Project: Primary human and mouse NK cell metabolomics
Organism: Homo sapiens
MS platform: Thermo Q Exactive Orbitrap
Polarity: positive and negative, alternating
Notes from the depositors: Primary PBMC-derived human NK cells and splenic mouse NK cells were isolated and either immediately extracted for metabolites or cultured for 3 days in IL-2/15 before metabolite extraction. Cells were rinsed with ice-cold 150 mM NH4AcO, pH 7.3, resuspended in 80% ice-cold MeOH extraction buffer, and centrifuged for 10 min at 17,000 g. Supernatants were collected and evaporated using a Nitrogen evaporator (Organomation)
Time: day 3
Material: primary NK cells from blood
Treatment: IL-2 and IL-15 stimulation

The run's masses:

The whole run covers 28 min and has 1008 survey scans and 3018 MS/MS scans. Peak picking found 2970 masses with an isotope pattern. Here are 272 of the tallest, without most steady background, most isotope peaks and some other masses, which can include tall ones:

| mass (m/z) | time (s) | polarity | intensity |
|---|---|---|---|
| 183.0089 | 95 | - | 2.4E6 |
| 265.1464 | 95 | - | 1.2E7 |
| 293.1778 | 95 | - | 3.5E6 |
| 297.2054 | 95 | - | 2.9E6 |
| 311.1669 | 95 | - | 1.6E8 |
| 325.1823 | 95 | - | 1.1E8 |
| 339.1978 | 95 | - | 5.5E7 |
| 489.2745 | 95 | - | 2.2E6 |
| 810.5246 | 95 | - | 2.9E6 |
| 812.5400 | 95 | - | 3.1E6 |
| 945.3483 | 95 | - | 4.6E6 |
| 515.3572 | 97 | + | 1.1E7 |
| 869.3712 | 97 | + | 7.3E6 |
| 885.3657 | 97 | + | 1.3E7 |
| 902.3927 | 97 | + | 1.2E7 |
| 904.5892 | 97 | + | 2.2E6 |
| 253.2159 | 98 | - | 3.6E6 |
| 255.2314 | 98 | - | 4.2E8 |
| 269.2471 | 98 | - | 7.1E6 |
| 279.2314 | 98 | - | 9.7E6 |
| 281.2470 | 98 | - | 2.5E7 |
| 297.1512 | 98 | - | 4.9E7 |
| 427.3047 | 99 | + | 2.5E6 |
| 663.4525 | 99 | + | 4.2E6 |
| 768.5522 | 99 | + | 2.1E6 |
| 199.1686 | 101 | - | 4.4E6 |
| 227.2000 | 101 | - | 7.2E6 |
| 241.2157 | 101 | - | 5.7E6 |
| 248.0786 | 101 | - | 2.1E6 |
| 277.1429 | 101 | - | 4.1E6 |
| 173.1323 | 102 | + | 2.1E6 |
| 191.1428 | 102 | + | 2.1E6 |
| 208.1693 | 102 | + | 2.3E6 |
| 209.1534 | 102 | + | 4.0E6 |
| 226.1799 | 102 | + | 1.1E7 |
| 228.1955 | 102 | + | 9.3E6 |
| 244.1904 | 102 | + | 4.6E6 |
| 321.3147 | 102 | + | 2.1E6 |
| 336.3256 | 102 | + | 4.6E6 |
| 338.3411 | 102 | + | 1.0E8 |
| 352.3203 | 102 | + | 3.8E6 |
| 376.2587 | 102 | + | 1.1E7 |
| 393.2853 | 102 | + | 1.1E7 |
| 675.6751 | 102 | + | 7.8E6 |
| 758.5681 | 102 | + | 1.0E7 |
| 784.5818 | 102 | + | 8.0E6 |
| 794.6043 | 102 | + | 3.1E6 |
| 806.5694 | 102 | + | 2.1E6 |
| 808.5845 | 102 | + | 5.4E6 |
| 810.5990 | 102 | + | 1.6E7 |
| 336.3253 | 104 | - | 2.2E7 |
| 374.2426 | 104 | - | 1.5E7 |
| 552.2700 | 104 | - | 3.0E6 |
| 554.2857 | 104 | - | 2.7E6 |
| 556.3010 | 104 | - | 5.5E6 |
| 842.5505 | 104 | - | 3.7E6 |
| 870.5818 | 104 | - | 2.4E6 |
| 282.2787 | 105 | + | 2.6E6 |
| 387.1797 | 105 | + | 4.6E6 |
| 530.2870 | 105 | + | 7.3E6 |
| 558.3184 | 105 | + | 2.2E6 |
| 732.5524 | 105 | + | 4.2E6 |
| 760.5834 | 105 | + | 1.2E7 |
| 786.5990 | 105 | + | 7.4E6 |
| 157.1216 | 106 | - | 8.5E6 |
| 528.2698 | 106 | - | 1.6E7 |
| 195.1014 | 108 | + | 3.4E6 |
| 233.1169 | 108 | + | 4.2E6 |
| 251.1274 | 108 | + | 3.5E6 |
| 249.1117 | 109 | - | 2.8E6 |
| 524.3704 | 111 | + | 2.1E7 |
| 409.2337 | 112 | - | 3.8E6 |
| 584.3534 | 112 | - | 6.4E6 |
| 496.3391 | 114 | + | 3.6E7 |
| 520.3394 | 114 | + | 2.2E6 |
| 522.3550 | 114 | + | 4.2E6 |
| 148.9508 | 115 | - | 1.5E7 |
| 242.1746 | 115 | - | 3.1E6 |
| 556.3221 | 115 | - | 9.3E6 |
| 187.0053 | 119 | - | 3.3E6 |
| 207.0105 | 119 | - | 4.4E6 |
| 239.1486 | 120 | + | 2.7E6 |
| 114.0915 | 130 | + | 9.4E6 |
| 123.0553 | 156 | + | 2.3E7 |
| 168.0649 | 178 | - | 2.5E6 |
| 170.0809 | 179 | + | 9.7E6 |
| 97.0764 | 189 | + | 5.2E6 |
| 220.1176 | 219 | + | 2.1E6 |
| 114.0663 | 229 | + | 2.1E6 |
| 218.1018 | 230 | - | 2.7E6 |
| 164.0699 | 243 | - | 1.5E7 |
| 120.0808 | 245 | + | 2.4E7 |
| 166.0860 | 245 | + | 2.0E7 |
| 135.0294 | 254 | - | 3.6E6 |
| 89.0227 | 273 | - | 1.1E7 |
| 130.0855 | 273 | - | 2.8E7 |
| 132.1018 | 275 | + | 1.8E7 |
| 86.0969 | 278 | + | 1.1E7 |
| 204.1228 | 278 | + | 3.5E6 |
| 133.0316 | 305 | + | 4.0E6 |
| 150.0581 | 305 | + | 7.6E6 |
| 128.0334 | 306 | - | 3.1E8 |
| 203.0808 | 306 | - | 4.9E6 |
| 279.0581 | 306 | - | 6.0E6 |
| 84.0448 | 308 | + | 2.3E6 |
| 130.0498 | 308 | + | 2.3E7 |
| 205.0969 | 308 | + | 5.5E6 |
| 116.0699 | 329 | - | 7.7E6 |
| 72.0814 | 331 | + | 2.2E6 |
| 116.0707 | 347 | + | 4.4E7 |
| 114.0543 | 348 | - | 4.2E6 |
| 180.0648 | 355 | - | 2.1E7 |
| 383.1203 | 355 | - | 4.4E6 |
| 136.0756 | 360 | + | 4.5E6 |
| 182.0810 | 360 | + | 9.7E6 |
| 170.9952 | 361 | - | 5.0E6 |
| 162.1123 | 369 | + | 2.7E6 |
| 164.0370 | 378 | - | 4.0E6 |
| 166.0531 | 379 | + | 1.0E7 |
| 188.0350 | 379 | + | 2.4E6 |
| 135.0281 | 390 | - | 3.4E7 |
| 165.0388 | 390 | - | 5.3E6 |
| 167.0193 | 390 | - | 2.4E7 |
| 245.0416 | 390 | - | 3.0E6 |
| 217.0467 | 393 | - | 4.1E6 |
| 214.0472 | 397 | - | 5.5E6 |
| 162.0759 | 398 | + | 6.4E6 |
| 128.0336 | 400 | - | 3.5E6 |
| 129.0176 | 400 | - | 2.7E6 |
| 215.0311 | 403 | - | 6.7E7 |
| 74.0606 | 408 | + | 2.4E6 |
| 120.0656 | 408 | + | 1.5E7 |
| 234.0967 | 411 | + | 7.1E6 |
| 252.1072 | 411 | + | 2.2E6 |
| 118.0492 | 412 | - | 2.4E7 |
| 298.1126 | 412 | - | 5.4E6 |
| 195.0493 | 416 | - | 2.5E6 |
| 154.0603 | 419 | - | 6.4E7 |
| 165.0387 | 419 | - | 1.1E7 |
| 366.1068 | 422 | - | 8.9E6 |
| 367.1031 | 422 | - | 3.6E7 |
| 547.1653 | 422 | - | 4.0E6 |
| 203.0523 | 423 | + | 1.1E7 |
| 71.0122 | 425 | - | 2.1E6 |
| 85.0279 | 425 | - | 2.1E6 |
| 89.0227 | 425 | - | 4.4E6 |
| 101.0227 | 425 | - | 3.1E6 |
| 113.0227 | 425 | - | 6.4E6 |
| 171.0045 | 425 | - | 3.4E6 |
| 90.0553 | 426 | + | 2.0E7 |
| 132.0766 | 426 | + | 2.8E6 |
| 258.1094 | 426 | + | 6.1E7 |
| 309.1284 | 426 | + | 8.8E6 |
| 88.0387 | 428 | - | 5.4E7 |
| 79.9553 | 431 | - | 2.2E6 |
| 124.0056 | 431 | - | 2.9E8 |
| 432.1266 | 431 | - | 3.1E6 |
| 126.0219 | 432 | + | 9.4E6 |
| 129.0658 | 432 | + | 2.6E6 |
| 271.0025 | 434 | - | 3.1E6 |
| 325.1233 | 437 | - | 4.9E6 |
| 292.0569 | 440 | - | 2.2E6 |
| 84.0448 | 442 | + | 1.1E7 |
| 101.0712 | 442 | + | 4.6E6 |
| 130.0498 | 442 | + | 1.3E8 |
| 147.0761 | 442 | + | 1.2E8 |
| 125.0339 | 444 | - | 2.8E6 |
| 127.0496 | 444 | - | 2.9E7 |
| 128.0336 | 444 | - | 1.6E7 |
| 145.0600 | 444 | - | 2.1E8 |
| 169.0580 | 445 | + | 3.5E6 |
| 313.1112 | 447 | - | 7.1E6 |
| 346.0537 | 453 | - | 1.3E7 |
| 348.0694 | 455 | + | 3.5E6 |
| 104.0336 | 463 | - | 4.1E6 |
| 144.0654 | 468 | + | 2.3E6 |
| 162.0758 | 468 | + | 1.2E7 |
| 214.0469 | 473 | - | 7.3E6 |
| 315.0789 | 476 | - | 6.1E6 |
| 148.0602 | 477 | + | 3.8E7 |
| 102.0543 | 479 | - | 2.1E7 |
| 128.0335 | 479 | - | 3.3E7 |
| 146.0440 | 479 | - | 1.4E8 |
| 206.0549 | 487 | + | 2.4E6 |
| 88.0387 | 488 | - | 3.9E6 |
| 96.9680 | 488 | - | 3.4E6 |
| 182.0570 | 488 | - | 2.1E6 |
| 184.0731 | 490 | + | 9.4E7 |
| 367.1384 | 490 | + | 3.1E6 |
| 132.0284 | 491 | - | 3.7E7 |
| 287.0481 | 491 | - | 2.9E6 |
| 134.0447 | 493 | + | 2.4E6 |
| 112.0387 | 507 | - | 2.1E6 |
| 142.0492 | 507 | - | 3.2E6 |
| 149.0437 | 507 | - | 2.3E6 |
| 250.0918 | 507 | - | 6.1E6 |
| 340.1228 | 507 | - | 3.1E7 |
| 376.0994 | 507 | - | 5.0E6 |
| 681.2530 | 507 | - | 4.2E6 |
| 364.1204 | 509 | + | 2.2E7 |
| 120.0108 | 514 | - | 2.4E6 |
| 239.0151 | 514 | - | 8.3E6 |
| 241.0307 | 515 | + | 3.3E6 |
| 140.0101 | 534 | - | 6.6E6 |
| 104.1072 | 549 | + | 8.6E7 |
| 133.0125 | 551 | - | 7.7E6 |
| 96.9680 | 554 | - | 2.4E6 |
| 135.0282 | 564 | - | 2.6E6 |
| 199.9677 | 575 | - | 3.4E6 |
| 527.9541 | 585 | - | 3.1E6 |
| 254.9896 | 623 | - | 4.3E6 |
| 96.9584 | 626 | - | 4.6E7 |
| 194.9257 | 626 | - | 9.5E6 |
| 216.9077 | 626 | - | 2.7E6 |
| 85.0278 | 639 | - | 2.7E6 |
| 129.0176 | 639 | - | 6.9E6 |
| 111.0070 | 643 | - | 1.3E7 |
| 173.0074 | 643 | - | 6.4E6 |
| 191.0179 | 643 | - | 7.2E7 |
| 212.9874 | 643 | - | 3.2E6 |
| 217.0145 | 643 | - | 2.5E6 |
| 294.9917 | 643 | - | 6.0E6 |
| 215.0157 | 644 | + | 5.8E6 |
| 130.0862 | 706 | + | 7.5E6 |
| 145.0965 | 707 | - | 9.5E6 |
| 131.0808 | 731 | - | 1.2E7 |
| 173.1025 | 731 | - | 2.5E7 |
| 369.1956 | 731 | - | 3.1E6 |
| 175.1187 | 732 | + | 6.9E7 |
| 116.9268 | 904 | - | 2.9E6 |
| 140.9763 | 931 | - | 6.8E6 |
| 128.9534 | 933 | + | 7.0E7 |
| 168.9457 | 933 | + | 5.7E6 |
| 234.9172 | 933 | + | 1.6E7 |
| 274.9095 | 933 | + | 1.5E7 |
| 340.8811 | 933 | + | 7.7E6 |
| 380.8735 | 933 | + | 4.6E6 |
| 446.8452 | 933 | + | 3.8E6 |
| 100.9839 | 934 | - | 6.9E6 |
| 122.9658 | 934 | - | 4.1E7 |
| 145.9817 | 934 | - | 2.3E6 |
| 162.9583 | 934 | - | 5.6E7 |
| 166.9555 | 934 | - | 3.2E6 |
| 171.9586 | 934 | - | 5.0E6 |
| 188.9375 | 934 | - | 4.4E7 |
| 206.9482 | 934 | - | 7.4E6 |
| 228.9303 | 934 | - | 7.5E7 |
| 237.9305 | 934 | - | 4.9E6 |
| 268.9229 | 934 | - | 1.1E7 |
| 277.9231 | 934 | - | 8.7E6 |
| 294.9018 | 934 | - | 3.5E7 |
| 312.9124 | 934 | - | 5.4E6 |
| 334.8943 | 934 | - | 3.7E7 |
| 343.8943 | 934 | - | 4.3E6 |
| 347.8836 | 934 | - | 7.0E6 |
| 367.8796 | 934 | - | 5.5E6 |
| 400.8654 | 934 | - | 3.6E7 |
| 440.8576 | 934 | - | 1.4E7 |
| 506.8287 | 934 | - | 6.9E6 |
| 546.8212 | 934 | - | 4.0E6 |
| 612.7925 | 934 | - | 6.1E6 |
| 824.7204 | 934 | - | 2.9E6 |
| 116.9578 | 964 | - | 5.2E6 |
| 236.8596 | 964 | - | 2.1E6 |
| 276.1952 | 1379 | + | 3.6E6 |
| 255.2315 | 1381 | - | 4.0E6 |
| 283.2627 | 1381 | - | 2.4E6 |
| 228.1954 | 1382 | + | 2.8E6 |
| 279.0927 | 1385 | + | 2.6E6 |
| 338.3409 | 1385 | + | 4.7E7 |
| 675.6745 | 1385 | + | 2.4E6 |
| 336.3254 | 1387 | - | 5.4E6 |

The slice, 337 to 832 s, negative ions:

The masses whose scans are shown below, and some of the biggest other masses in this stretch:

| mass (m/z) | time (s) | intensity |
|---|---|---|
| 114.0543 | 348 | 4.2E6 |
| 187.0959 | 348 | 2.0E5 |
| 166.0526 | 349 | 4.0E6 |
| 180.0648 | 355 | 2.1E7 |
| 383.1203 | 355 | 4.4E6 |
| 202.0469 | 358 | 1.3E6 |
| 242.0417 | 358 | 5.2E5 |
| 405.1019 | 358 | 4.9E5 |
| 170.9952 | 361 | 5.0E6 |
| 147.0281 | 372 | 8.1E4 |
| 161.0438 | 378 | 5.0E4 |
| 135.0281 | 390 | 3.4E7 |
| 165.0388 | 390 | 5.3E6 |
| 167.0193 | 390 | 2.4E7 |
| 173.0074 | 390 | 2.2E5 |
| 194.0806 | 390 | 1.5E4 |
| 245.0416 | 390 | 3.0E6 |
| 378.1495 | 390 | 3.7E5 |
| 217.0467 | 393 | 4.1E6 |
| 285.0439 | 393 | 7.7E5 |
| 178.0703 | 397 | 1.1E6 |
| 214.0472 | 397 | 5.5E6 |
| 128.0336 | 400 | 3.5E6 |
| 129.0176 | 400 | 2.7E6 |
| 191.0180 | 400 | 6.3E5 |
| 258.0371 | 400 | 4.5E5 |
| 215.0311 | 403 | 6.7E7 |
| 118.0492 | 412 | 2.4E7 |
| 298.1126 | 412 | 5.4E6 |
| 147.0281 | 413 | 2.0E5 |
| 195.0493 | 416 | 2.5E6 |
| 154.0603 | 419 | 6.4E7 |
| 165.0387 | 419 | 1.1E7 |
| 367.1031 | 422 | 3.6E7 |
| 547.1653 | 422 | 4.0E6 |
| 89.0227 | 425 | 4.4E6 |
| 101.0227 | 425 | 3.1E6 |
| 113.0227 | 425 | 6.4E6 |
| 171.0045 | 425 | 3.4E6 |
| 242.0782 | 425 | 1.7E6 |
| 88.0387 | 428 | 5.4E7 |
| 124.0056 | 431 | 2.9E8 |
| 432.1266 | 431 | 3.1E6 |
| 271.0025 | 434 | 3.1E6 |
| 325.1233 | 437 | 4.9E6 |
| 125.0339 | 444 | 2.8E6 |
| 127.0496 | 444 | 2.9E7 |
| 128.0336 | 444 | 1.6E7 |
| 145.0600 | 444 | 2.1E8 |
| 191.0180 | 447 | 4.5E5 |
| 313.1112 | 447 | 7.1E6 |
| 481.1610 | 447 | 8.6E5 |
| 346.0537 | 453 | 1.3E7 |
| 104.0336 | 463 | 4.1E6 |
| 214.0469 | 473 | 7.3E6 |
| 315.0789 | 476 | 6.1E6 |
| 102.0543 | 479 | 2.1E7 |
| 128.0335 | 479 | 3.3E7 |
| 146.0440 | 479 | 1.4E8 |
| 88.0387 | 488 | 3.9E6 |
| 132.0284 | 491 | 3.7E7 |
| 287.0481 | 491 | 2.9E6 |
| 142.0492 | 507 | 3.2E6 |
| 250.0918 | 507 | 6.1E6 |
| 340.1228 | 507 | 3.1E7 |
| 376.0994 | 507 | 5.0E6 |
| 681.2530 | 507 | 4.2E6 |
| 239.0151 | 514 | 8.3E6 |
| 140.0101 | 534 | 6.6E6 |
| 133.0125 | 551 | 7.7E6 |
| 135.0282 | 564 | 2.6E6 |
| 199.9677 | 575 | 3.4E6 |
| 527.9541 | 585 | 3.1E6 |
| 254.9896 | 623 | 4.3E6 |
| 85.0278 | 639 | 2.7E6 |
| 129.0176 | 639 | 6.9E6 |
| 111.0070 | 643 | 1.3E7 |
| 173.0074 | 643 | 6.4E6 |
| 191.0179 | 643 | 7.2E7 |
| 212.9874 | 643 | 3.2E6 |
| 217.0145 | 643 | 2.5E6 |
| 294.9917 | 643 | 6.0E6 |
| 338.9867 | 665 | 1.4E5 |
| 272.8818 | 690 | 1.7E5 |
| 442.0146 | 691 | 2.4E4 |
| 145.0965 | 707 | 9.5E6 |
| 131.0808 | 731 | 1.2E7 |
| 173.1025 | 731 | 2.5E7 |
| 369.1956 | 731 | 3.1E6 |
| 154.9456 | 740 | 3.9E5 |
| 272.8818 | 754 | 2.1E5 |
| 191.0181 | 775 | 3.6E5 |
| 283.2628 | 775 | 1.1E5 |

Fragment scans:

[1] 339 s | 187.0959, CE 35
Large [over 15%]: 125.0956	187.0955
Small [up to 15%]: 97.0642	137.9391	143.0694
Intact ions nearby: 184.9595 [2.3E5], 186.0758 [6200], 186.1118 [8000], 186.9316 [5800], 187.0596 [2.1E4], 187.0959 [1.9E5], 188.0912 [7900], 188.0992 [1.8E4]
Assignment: Ion formula probably C9H15O4-. Much of the strong signal is not assigned to this ion.

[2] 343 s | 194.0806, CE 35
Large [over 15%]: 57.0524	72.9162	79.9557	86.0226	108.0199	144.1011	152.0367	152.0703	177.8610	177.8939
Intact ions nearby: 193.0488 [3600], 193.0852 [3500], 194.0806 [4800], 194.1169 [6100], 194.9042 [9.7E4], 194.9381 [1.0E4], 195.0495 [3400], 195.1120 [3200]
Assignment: Unknown. The spectrum may be mixed.

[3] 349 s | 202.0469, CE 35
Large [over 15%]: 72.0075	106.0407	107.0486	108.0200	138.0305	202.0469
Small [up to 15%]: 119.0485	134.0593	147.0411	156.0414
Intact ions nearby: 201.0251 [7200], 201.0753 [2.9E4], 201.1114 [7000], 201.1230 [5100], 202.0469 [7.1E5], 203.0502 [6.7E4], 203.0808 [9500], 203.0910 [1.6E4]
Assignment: Candidate ion formulas, none certain: C6H8N3O5-, score 0.63. Top candidate: [M-H]- of C6H9N3O5. Assuming C6H8N3O5-: peaks explained: 156.0414 C5H6N3O3-, 138.0305 C5H4N3O2-, 108.0200 C4H2N3O-, 106.0407 C5H4N3-.

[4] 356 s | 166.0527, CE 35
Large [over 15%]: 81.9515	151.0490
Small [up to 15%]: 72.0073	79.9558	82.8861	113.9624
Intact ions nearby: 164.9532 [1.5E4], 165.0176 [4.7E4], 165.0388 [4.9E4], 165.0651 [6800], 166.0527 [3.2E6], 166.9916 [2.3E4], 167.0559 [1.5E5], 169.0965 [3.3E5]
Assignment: Reads as inorganic or metal-containing ion. This scan alone may not settle the call.

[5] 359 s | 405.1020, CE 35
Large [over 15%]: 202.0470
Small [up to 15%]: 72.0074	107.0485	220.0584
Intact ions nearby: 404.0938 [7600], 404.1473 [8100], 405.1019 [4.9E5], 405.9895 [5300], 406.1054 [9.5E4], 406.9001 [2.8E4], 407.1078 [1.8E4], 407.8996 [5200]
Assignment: The ion at 202.0470 would be the monomer if this is a proton-bound dimer. Candidate ion formulas, none certain: C21H17N4O3S-, score 0.11.

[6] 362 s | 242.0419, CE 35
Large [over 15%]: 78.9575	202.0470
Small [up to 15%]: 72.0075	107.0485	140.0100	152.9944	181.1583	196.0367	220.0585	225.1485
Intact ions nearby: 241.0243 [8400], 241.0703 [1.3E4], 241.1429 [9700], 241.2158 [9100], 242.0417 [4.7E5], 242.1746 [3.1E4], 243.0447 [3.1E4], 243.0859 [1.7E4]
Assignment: Candidate ion formulas, none certain: C8H8N3O6-, score 0.88. Assuming C8H8N3O6-: assigned ions: 196.0367 C7H6N3O4-, 140.0100 C4H2N3O3-. Mass differences fit CH2O2 to 196.0367.

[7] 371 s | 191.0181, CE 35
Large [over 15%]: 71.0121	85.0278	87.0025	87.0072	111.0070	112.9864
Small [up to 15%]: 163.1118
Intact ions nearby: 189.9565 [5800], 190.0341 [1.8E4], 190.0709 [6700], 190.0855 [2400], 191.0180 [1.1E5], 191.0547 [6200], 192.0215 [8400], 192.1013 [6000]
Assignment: Ion formula C6H7O7-; adduct and structure open. This scan alone may not settle the call. Much of the strong signal is not assigned to this ion.

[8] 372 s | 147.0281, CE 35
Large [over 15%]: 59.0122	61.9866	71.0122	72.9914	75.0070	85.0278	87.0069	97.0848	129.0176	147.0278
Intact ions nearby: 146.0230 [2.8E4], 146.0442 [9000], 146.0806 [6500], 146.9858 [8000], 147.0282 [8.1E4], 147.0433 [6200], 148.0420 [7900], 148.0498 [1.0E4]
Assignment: Mass differences fit H2O to 129.0176, C2H4O2 to 87.0069.

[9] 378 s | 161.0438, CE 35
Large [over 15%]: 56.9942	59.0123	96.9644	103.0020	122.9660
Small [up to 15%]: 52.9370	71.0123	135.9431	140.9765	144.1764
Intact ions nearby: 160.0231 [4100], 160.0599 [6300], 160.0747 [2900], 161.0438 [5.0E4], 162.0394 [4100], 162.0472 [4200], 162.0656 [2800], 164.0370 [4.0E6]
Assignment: Ion formula probably C6H9O5-. This ion alone may not settle the call. Much of the strong signal is not assigned to this ion.

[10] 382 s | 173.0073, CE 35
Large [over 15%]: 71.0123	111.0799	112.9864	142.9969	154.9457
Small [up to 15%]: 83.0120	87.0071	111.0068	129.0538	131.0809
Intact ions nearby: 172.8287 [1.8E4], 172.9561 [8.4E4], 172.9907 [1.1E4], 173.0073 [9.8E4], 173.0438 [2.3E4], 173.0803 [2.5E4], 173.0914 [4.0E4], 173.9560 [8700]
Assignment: Ion formula C6H5O6-; adduct and structure open. This scan alone may not settle the call. Much of the strong signal is not assigned to this ion. The spectrum may be mixed.

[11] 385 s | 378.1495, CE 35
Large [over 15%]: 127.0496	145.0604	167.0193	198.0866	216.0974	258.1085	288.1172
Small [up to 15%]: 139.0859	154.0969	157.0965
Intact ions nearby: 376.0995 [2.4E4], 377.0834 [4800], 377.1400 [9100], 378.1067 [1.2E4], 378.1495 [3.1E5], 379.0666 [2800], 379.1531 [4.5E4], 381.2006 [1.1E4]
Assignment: Mass differences fit C6H10O5 to 216.0974, C6H12O6 to 198.0866.

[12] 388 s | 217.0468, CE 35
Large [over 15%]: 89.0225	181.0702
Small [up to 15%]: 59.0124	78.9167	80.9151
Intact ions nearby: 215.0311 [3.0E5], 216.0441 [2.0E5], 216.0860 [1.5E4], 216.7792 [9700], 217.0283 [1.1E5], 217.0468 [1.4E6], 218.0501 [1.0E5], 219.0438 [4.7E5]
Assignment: Ion formula C6H14ClO6-; adduct and structure open.

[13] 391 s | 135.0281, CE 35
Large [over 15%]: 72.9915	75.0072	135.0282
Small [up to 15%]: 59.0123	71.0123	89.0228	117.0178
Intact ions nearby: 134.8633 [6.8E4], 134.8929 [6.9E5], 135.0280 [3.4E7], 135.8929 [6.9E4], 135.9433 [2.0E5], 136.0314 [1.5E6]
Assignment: Mass differences fit CH2O2 to 89.0228, C2H4O2 to 75.0072.

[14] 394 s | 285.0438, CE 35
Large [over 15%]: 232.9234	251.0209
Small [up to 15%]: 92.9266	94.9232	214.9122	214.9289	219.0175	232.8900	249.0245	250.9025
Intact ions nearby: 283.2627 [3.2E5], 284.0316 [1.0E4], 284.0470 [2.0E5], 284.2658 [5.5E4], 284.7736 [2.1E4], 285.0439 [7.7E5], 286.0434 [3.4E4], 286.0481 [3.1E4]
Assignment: Reads as inorganic or metal-containing ion.

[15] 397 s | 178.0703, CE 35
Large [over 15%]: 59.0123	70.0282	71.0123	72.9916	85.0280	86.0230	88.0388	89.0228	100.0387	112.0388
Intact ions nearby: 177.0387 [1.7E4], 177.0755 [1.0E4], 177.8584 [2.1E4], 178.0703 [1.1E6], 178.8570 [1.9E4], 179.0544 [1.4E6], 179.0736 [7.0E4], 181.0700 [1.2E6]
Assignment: Ion formula probably C6H12NO5-. The call may need more than this one scan. Much of the strong signal is not assigned to this ion.

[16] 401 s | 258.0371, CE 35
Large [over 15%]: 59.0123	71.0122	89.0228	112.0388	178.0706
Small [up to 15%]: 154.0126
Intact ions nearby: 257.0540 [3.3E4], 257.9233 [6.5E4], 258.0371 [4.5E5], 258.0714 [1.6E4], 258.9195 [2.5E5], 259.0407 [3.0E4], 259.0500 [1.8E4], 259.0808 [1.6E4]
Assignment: Candidate ion formulas, none certain: C9H12N3O2S2-, score 0.58. Top candidate: [M-H]- of C9H13N3O2S2.

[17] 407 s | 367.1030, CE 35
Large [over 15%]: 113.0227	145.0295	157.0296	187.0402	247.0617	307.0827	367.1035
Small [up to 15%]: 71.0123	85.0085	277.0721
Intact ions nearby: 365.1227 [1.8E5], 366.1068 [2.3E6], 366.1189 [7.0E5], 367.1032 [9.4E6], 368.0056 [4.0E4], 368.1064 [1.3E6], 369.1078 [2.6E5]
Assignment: Mass differences fit C2H4O2 to 307.0827, C6H12O6 to 187.0402.

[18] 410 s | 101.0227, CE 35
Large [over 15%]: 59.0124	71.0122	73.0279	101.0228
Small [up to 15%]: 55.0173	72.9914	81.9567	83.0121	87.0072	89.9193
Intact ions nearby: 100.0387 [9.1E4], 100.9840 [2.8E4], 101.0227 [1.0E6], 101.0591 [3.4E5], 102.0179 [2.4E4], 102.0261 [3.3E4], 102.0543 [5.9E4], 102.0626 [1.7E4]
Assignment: Mass differences fit CO to 73.0279, CH2O to 71.0122, C2H2O to 59.0124, CH2O2 to 55.0173.

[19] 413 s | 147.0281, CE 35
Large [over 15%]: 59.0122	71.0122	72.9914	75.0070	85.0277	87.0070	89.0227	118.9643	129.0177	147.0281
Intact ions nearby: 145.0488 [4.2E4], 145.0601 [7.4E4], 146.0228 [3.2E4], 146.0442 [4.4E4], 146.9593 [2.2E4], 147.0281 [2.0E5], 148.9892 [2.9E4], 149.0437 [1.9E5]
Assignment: Mass differences fit H2O to 129.0177, C2H4O2 to 87.0070.

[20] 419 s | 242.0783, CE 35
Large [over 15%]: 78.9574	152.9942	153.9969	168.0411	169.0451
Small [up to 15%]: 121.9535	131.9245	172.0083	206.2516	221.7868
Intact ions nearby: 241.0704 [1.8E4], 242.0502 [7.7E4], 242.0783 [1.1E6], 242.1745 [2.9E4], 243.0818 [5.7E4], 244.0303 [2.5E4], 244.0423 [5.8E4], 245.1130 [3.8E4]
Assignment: Low-mass fragments fit 168.0411 C6H6N3O3-.

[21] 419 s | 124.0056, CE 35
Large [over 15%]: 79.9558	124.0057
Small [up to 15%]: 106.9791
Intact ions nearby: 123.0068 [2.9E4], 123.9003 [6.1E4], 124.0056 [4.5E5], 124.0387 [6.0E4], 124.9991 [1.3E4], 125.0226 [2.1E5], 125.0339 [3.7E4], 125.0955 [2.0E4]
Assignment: Reads as inorganic or metal-containing ion.

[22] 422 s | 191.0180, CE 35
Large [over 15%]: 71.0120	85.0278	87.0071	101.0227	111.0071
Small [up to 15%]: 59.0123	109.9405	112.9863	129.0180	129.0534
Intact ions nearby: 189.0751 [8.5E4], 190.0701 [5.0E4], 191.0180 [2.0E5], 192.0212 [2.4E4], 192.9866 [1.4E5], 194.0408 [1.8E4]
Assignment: Ion formula C6H7O7-; adduct and structure open. Much of the strong signal is not assigned to this ion.

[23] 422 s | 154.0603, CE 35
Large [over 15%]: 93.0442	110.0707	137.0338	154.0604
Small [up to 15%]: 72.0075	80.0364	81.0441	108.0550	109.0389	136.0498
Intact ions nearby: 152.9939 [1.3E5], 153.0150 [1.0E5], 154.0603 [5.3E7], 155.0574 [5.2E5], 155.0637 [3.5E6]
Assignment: Mass differences fit NH3 to 137.0338, H2O to 136.0498, CO2 to 110.0707, CH2O2 to 108.0550.

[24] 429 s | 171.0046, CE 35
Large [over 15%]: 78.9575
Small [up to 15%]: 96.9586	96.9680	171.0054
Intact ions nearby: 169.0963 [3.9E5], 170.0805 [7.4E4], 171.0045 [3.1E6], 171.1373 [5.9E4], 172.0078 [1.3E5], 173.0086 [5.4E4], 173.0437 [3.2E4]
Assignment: Ion C3H8O6P-, likely [M-H]- of C3H9O6P; structure open. Much of the strong signal is not assigned to this ion.

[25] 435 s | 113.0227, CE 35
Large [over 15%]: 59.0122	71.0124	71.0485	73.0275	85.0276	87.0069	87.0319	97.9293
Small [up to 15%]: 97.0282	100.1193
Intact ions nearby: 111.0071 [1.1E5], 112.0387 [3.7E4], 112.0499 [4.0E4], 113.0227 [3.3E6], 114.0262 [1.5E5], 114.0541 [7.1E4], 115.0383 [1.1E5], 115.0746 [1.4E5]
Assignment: Mass differences fit CO to 85.0276, C2H2O to 71.0124.

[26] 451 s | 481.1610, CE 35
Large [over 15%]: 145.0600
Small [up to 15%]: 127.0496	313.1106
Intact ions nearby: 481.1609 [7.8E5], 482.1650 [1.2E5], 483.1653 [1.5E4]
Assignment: Probably not a sample metabolite as such: magnesium adduct ion, MgC15H29N4O12-.

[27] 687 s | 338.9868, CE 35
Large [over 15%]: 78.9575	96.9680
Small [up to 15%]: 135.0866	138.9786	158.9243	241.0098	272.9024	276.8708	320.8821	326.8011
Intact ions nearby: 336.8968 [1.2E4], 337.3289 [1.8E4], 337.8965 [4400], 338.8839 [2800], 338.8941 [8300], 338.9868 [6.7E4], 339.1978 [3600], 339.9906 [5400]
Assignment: Ion formula probably C6H13O12P2-. The call may need more than this one scan. Much of the strong signal is not assigned to this ion.

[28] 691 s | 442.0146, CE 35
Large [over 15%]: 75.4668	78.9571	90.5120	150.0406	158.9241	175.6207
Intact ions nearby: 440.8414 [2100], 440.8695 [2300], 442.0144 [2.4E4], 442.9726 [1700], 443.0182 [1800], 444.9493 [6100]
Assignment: [M-H]- of C10H15N5O11P2; best candidate, uncertain: Guanosine diphosphate, Nc1nc(=O)c2ncn(C3OC(COP(=O)(O)OP(=O)(O)O)C(O)C3O)c2[nH]1. Much of the strong signal is not assigned to this ion.

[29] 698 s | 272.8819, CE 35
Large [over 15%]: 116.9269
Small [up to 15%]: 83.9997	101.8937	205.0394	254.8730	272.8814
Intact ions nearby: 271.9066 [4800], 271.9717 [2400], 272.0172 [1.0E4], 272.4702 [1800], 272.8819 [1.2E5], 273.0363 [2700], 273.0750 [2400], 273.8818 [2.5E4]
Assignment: Reads as inorganic or metal-containing ion.

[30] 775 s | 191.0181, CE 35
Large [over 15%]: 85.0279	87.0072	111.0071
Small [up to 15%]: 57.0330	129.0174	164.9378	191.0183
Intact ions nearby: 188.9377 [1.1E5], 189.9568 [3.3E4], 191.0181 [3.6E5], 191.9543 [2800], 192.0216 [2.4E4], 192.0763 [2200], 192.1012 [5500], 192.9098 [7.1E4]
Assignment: Ion formula probably C6H7O7-. The call may need more than this one scan. Much of the strong signal is not assigned to this ion.

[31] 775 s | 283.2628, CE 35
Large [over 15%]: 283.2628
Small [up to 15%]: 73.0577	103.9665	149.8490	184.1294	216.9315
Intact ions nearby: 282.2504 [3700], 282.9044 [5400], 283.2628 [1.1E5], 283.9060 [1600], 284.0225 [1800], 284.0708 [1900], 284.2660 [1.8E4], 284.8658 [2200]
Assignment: Ion formula probably C18H35O2-.

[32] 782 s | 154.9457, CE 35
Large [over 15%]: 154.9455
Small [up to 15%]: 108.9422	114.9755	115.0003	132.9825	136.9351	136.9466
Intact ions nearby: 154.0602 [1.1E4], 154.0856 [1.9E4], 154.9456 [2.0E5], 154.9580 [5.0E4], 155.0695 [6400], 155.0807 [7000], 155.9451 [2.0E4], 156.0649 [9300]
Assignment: Reads as inorganic or metal-containing ion.

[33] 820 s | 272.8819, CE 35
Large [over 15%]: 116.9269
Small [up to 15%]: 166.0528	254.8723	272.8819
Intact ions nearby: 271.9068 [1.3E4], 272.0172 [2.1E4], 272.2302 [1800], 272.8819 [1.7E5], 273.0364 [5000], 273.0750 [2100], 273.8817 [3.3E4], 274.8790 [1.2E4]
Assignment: Reads as inorganic or metal-containing ion.

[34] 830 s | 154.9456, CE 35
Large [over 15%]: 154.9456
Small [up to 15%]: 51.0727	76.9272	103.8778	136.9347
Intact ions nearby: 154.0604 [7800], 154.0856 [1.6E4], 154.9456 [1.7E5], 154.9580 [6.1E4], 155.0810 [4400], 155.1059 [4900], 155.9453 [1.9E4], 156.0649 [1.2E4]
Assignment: Reads as inorganic or metal-containing ion.

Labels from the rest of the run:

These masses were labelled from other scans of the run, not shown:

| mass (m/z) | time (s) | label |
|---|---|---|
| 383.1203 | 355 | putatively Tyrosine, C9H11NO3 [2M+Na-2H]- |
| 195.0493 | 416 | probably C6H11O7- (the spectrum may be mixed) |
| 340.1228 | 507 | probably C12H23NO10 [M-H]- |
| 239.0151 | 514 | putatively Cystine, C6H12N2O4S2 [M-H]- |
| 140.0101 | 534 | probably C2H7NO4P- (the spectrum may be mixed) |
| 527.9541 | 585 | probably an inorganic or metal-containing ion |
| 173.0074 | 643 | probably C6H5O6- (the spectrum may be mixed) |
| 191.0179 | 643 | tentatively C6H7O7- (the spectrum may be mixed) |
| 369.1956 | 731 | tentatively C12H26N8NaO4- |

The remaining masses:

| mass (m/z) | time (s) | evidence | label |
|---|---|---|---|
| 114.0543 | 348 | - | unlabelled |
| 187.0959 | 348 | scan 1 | tentatively C9H15O4- (the spectrum may be mixed) |
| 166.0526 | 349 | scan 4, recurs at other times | probably an inorganic or metal-containing ion (perhaps background, or a peak's tail) |
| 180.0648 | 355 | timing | probably [M-H]- of the molecule that gives 383.1203 (putatively Tyrosine) |
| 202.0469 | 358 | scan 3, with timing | probably [M+Na-2H]- of the molecule that gives 383.1203 (putatively Tyrosine) |
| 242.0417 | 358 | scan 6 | unlabelled |
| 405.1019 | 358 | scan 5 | unlabelled |
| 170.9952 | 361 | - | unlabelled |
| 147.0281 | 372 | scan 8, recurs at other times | unlabelled (perhaps background, or a peak's tail) |
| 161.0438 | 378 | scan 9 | tentatively C6H9O5- (the spectrum may be mixed) |
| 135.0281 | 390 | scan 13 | unlabelled |
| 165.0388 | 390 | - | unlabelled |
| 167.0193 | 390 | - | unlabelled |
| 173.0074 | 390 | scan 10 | probably C6H5O6- (the spectrum may be mixed) |
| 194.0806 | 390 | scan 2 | unlabelled |
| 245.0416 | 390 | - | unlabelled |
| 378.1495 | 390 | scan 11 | unlabelled |
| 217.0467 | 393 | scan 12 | probably C6H14ClO6- |
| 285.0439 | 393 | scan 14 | probably an inorganic or metal-containing ion |
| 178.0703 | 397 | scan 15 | tentatively C6H12NO5- (the spectrum may be mixed) |
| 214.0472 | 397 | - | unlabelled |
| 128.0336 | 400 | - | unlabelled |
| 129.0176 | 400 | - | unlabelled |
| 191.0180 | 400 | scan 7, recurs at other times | probably C6H7O7- (the spectrum may be mixed) (perhaps background, or a peak's tail) |
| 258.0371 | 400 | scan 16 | unlabelled |
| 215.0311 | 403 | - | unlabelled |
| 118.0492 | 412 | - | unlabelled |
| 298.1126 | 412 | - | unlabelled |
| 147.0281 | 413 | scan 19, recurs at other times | unlabelled (perhaps background, or a peak's tail) |
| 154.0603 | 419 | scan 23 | unlabelled |
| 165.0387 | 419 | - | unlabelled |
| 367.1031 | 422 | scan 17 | unlabelled |
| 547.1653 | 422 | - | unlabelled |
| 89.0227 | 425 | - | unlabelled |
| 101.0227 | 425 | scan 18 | unlabelled |
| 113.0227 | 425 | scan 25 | unlabelled |
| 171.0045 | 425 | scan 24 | probably C3H9O6P [M-H]- (the spectrum may be mixed) |
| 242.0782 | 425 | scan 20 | unlabelled |
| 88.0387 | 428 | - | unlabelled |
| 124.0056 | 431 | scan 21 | probably an inorganic or metal-containing ion |
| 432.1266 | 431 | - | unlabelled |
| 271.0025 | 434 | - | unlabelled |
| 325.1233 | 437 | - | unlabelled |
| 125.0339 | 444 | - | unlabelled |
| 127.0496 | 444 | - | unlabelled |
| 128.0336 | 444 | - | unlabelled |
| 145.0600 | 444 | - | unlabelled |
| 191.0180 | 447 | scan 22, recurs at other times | probably C6H7O7- (the spectrum may be mixed) (perhaps background, or a peak's tail) |
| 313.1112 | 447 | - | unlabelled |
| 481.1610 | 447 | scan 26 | probably a magnesium adduct ion |
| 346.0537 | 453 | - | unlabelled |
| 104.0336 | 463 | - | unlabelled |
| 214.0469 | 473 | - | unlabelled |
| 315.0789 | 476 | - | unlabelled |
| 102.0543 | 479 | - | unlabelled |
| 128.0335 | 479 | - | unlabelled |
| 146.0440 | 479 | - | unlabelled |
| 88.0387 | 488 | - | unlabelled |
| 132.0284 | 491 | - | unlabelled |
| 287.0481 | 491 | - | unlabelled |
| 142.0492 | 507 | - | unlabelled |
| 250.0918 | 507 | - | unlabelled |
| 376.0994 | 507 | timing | probably [M+Cl]- of the molecule that gives 340.1228 (C12H23NO10) |
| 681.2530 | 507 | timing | probably [2M-H]- of the molecule that gives 340.1228 (C12H23NO10) |
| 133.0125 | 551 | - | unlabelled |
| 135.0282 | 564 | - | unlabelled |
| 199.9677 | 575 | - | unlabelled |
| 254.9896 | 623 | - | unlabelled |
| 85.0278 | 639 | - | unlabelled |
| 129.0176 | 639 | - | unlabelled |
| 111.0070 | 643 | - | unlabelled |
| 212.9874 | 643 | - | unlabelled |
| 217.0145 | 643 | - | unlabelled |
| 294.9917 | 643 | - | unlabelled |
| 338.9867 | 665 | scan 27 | tentatively C6H13O12P2- (the spectrum may be mixed) |
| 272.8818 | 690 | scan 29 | probably an inorganic or metal-containing ion |
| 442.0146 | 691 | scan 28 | tentatively Guanosine diphosphate, C10H15N5O11P2 [M-H]- (the spectrum may be mixed) |
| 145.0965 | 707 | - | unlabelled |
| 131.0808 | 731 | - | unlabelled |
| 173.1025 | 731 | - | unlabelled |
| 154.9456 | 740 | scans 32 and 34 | probably an inorganic or metal-containing ion |
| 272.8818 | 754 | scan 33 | probably an inorganic or metal-containing ion |
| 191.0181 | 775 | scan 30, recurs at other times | tentatively C6H7O7- (the spectrum may be mixed) (perhaps background, or a peak's tail) |
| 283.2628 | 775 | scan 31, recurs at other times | tentatively C18H35O2- (perhaps background, or a peak's tail) |

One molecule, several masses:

- At 355 s, 3 masses probably come from one molecule, putatively Tyrosine (C9H11NO3): 383.1203 [2M+Na-2H]-, 180.0648 [M-H]- and 202.0469 [M+Na-2H]-.
- At 507 s, 3 masses probably come from one molecule, C12H23NO10: 340.1228 [M-H]-, 376.0994 [M+Cl]- and 681.2530 [2M-H]-.